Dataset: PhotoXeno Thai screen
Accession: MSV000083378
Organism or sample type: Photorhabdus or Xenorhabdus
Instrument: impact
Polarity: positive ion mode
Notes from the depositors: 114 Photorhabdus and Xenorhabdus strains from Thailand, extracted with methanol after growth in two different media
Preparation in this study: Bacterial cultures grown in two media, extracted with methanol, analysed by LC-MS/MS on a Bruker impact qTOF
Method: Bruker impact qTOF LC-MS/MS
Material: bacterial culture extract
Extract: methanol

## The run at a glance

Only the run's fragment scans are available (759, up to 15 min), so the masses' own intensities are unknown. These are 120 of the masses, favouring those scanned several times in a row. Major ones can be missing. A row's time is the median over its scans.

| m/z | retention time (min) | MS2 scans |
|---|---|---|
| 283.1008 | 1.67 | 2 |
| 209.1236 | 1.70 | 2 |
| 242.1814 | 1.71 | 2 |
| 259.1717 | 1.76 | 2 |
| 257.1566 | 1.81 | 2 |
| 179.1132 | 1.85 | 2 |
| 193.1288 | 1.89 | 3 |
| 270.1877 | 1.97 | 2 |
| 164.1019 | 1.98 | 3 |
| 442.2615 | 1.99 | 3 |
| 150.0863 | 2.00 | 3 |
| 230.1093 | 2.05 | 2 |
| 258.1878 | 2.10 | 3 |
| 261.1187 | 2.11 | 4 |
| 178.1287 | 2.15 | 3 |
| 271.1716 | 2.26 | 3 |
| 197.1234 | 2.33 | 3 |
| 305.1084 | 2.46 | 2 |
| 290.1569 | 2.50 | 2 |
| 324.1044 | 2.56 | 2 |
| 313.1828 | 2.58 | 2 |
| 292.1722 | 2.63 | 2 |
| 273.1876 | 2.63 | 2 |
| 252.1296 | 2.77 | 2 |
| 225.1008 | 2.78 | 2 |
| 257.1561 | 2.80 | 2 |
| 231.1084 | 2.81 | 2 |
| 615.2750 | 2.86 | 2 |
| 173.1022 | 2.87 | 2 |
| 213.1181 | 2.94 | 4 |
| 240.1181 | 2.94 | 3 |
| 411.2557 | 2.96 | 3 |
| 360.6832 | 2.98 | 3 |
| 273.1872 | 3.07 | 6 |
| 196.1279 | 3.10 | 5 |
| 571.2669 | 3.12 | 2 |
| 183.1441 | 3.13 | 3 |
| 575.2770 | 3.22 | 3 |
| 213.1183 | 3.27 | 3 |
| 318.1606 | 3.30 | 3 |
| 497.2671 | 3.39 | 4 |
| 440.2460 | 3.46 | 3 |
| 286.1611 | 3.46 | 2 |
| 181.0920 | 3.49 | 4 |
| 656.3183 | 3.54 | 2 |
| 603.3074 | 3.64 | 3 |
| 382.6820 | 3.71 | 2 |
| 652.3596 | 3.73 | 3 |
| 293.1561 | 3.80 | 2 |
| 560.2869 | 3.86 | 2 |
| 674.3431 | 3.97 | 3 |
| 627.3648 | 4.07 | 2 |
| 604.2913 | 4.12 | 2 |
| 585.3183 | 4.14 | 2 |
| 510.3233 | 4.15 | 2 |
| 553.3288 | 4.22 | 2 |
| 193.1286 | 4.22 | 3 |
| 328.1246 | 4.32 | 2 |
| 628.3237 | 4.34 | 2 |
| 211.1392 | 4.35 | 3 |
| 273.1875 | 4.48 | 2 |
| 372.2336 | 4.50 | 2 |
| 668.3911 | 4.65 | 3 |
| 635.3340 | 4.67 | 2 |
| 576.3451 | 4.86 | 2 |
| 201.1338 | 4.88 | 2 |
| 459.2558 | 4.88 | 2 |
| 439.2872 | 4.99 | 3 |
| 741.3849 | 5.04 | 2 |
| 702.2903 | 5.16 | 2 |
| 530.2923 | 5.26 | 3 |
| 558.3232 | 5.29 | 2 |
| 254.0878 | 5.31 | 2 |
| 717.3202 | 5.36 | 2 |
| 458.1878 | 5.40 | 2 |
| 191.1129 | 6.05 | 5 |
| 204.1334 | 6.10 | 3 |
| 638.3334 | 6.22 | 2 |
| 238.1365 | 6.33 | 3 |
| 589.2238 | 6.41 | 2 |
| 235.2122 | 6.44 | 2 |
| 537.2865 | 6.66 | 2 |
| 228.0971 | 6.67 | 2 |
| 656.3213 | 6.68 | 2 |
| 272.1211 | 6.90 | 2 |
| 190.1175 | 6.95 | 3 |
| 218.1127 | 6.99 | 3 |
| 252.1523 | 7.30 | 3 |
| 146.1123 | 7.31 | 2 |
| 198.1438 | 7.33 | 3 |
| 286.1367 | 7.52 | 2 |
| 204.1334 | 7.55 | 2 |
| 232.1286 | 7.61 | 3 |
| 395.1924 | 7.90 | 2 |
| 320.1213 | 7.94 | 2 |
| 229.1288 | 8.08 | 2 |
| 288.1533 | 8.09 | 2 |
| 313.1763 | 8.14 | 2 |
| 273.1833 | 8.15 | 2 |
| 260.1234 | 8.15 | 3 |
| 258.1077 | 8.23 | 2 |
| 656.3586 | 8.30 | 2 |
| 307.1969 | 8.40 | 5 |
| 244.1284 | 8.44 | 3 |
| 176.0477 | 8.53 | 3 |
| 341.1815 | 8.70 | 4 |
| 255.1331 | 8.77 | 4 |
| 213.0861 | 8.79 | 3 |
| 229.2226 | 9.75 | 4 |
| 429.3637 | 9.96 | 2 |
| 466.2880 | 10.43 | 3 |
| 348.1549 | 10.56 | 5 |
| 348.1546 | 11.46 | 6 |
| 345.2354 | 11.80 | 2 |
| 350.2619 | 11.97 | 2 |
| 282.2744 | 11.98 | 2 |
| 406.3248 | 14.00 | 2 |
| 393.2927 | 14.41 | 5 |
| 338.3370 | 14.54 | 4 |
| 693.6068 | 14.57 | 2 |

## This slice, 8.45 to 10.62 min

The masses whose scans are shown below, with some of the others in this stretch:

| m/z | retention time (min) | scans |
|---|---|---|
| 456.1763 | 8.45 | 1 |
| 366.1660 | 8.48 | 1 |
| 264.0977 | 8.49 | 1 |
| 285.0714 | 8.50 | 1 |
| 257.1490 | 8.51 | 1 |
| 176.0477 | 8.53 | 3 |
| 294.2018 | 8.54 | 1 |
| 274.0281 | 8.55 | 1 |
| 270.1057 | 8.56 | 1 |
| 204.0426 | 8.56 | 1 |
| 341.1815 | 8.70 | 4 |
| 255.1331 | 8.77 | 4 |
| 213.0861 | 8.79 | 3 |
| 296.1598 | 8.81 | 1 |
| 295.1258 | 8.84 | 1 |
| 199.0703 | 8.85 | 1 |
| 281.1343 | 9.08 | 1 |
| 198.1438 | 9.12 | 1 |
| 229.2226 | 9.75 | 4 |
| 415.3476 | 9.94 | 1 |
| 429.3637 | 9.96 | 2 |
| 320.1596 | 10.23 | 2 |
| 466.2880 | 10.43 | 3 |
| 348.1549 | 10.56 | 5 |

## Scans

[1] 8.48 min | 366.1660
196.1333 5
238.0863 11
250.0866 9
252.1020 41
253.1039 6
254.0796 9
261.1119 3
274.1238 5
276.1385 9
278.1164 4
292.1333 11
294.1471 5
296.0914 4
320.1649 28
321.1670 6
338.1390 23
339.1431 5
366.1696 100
Tentative composition C22H24NO4+.
Fragment ions:
  366.1696 C22H24NO4+ (precursor)
  338.1390 C20H20NO4+ (C2H4 lost)
  320.1649 C21H22NO2+ (CH2O2 lost)
  296.0914 C17H14NO4+ (C5H10 lost)
  294.1471 C19H20NO2+ (C3H4O2 lost)
  292.1333 C19H18NO2+ (C3H6O2 lost)
  278.1164 C18H16NO2+ (C4H8O2 lost)
  276.1385 C19H18NO+ (C3H6O3 lost)
  274.1238 C19H16NO+ (C3H8O3 lost)
  261.1119 C15H17O4+
  254.0796 C15H12NO3+
  252.1020 C16H14NO2+
  250.0866 C16H12NO2+
  238.0863 C15H12NO2+
  196.1333 C11H18NO2+

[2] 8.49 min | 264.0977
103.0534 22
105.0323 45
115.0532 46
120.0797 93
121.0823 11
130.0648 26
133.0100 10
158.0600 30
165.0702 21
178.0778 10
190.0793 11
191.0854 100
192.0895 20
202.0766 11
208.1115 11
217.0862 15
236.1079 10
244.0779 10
Ranked ion formulas (unconfirmed): C9H18N3O4S+ 0.26; C17H14NO2+ 0.22.

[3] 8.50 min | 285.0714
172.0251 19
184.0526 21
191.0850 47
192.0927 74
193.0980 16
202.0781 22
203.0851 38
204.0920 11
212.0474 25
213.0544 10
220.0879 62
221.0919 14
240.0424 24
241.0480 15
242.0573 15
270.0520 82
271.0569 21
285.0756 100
Ranked ion formulas (unconfirmed): C16H13O5+ 0.25.

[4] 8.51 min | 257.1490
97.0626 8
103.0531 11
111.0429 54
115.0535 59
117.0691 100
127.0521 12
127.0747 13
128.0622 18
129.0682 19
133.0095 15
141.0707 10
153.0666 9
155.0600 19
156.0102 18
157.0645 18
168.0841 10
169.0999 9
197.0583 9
Ranked ion formulas (unconfirmed): C17H21O2+ 0.20; C12H21N2O4+ 0.13.

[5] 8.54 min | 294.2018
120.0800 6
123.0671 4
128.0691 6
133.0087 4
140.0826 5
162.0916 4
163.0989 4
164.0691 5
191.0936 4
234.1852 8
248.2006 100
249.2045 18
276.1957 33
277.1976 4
Tentative composition C17H28NO3+.
Fragment ions:
  276.1957 C17H26NO2+ (H2O lost)
  248.2006 C16H26NO+ (CH2O2 lost)
  234.1852 C15H24NO+ (C2H4O2 lost)
  164.0691 C9H10NO2+
  162.0916 C10H12NO+
  128.0691 C6H10NO2+

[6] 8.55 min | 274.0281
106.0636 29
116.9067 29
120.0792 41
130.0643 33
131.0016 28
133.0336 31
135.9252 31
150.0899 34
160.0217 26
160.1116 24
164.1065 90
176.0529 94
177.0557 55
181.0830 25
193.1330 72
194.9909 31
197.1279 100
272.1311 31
Losses from the precursor: H3PO4 to 176.0529.

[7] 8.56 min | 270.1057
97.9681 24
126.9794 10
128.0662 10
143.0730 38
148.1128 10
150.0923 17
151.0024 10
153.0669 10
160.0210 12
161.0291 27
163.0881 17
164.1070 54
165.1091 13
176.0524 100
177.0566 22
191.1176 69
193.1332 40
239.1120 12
Ranked ion formulas (unconfirmed): C11H16N3O5+ 0.11.

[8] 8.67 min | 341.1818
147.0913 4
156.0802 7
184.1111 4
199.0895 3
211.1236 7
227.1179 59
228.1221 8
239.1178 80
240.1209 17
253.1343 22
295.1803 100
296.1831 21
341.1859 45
Tentative composition C20H25N2O3+.
Fragment ions:
  341.1859 C20H25N2O3+ (precursor)
  295.1803 C19H23N2O+ (CH2O2 lost)
  253.1343 C16H17N2O+ (C4H8O2 lost)
  239.1178 C15H15N2O+
  227.1179 C14H15N2O+
  211.1236 C14H15N2+
  156.0802 C11H10N+

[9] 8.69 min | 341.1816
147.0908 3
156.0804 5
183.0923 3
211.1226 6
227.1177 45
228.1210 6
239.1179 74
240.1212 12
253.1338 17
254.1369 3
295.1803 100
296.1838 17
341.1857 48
Tentative composition C20H25N2O3+.
Fragment ions:
  341.1857 C20H25N2O3+ (precursor)
  295.1803 C19H23N2O+ (CH2O2 lost)
  253.1338 C16H17N2O+ (C4H8O2 lost)
  239.1179 C15H15N2O+
  227.1177 C14H15N2O+
  211.1226 C14H15N2+
  156.0804 C11H10N+

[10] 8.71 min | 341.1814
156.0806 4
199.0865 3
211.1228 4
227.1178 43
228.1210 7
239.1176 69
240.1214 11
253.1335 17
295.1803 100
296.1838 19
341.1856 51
Tentative composition C20H25N2O3+.
Fragment ions:
  341.1856 C20H25N2O3+ (precursor)
  295.1803 C19H23N2O+ (CH2O2 lost)
  253.1335 C16H17N2O+ (C4H8O2 lost)
  239.1176 C15H15N2O+
  227.1178 C14H15N2O+
  211.1228 C14H15N2+
  156.0806 C11H10N+

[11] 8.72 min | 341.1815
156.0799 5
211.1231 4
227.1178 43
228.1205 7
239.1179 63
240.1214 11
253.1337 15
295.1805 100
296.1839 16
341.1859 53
Tentative composition C20H25N2O3+.
Fragment ions:
  341.1859 C20H25N2O3+ (precursor)
  295.1805 C19H23N2O+ (CH2O2 lost)
  253.1337 C16H17N2O+ (C4H8O2 lost)
  239.1179 C15H15N2O+
  227.1178 C14H15N2O+
  156.0799 C11H10N+

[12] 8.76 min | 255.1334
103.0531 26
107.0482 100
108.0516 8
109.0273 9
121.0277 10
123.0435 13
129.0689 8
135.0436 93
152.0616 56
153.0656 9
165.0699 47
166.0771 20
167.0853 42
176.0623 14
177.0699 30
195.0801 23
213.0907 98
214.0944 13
Ranked ion formulas (unconfirmed): C17H19O2+ 0.40.

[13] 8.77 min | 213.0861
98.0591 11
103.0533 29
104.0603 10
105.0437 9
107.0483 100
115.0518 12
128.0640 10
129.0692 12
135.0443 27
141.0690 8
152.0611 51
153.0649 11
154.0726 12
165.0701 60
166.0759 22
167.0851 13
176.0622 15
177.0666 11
Possibly a dimer of the ion at 107.0483. Losses from the precursor: 2 H2O to 177.0666.

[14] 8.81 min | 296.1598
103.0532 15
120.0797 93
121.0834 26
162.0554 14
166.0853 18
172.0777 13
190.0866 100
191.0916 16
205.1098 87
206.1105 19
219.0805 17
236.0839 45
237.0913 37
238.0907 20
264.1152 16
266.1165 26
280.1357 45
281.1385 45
Ranked ion formulas (unconfirmed): C11H26N3O4S+ 0.23; C19H22NO2+ 0.23; C14H22N3O4+ 0.11.

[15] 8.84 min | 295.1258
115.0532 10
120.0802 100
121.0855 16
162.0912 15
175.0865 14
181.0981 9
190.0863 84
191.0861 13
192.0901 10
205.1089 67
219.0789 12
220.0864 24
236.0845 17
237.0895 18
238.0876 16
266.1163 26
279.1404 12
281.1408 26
C14H19N2O5+; most likely C14H18N2O5 as [M+H]+. No structure assigned. Likely class: Carboxylic acids and derivatives.
Fragment ions:
  190.0863 C11H12NO2+
  181.0981 C9H13N2O2+
  175.0865 C10H11N2O+
  162.0912 C10H12NO+
  115.0532 C9H7+

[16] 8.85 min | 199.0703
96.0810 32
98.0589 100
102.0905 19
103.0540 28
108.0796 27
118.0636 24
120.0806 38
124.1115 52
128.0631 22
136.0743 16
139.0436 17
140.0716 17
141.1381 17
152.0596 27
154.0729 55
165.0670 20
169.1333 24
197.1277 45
Tentative composition C8H11N2O4+.

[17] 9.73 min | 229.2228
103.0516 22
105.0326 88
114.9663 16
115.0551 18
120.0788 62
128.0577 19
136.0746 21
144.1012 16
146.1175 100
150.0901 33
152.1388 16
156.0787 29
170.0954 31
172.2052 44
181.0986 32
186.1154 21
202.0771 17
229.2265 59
Unknown.

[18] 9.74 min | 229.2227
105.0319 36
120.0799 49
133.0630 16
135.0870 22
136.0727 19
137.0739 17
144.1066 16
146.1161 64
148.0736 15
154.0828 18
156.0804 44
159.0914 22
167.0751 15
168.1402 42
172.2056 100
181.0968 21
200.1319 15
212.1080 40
No annotation.

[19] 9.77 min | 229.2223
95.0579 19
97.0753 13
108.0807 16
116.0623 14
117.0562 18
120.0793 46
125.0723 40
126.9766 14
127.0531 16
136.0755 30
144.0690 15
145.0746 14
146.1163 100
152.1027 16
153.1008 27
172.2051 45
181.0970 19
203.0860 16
No annotation.

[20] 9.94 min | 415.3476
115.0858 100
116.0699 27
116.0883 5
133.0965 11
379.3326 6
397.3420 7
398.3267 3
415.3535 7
C23H47N2O4+; most likely C23H46N2O4 as [M+H]+. No structure assigned. Likely class: Carboxylic acids and derivatives.
Fragment ions:
  415.3535 C23H47N2O4+ (precursor)
  397.3420 C23H45N2O3+ (H2O lost)
  379.3326 C23H43N2O2+ (2 H2O lost)
  133.0965 C5H13N2O2+
  116.0699 C5H10NO2+
  115.0858 C5H11N2O+
Ranked candidates for C23H46N2O4 [M+H]+:
  3-hydroxyoctadecanoyl ornithine, CCCCCCCCCCCCCCCC(O)CC(=O)NC(CCCN)C(=O)O 20%
  none of these 80%

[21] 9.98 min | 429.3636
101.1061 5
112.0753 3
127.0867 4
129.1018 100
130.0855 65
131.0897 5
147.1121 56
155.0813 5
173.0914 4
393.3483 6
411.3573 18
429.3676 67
C24H49N2O4+; most likely C24H48N2O4 as [M+H]+. No structure assigned. Likely class: Carboxylic acids and derivatives.
Fragment ions:
  429.3676 C24H49N2O4+ (precursor)
  411.3573 C24H47N2O3+ (H2O lost)
  393.3483 C24H45N2O2+ (2 H2O lost)
  155.0813 C7H11N2O2+
  147.1121 C6H15N2O2+
  130.0855 C6H12NO2+
  129.1018 C6H13N2O+
  101.1061 C5H13N2+
Ranked candidates for C24H48N2O4 [M+H]+:
  6-amino-2-(12-hydroxyoctadecanoylamino)hexanoic acid, CCCCCCC(O)CCCCCCCCCCC(=O)NC(CCCCN)C(=O)O 18%
  CCCCCCCCCCCCCCCC(O)CC(=O)NC(CCCCN)C(=O)O (in silico) 16%
  none of these 66%

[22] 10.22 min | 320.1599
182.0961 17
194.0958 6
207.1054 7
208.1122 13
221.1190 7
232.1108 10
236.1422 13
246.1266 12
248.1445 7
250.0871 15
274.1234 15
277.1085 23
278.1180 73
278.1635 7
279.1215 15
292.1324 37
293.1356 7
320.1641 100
Ranked ion formulas (unconfirmed): C21H22NO2+ 0.60. If right, neutral C21H21NO2, [M+H]+. Under C21H22NO2+: fragments: 292.1324 C19H18NO2+, 278.1180 C18H16NO2+, 274.1234 C19H16NO+, 250.0871 C16H12NO2+, 248.1445 C18H18N+, 246.1266 C18H16N+, 236.1422 C17H18N+, 232.1108 C17H14N+, 208.1122 C15H14N+, 194.0958 C14H12N+, 182.0961 C13H12N+.

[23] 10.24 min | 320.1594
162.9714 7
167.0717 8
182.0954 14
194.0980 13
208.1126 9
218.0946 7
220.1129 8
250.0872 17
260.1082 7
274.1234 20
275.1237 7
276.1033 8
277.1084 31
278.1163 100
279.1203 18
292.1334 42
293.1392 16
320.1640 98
Ranked ion formulas (unconfirmed): C21H22NO2+ 0.11.

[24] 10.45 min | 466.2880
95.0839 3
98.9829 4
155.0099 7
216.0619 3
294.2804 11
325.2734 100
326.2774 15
LPE 17:1, C22H44NO7P, [M+H]+; lysophosphatidylethanolamine by its class-specific fragments.
Fragment ions:
  325.2734 C20H37O3+
  294.2804 C19H36NO+
  155.0099 C3H8O5P+
  98.9829 H4O4P+

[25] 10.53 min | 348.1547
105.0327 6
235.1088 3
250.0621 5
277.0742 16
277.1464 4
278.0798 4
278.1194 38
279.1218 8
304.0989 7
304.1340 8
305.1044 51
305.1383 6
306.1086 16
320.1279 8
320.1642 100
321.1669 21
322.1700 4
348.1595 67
Ranked ion formulas (unconfirmed): C19H23FNO4+ 0.09.

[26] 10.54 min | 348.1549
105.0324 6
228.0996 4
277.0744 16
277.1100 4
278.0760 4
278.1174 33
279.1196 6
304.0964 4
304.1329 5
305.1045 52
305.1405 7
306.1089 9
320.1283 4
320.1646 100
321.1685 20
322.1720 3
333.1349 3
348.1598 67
Ranked ion formulas (unconfirmed): C22H22NO3+ 0.66; C14H26N3O5S+ 0.15; C19H23FNO4+ 0.09. Under C22H22NO3+: fragment formulas: 320.1646 C21H22NO2+, 320.1283 C20H18NO3+, 304.1329 C20H18NO2+, 278.1174 C18H16NO2+, 105.0324 C7H5O+.

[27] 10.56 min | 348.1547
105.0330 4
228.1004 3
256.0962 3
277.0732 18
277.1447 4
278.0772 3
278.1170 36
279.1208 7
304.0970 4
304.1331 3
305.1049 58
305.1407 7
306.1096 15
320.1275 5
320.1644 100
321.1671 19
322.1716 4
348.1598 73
Ranked ion formulas (unconfirmed): C22H22NO3+ 0.29.

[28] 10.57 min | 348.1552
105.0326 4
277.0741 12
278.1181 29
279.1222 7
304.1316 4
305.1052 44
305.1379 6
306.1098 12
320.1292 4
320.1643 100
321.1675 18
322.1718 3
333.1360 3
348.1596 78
Ranked ion formulas (unconfirmed): C22H22NO3+ 0.22.

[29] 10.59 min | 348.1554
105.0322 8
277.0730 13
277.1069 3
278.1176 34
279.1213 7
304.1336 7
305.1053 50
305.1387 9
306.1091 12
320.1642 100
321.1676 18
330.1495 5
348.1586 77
Ranked ion formulas (unconfirmed): C22H22NO3+ 0.44.

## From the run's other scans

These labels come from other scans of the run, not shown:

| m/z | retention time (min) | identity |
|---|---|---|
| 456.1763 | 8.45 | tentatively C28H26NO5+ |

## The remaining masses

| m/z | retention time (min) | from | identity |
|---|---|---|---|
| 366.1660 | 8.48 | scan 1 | tentatively C22H24NO4+ |
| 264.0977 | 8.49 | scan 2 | not assigned |
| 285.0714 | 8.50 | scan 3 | not assigned |
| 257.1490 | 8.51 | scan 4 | not assigned |
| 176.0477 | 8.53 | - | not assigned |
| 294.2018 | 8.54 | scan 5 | tentatively C17H28NO3+ |
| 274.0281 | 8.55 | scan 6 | not assigned |
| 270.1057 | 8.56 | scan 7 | not assigned |
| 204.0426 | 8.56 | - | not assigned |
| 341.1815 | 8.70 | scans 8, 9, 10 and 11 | tentatively C20H25N2O3+ |
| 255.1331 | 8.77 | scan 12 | not assigned |
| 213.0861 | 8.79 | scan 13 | not assigned |
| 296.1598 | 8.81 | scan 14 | not assigned |
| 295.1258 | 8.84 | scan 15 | probably C14H18N2O5 [M+H]+ |
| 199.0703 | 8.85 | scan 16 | tentatively C8H11N2O4+ |
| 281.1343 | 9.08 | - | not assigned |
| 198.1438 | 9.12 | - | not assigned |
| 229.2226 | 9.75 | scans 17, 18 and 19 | not assigned |
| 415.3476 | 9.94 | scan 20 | probably C23H46N2O4 [M+H]+ |
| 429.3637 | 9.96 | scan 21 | probably C24H48N2O4 [M+H]+ |
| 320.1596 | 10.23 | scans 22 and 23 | not assigned |
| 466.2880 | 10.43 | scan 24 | LPE 17:1, C22H44NO7P [M+H]+ |
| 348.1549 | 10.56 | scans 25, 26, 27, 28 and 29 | not assigned |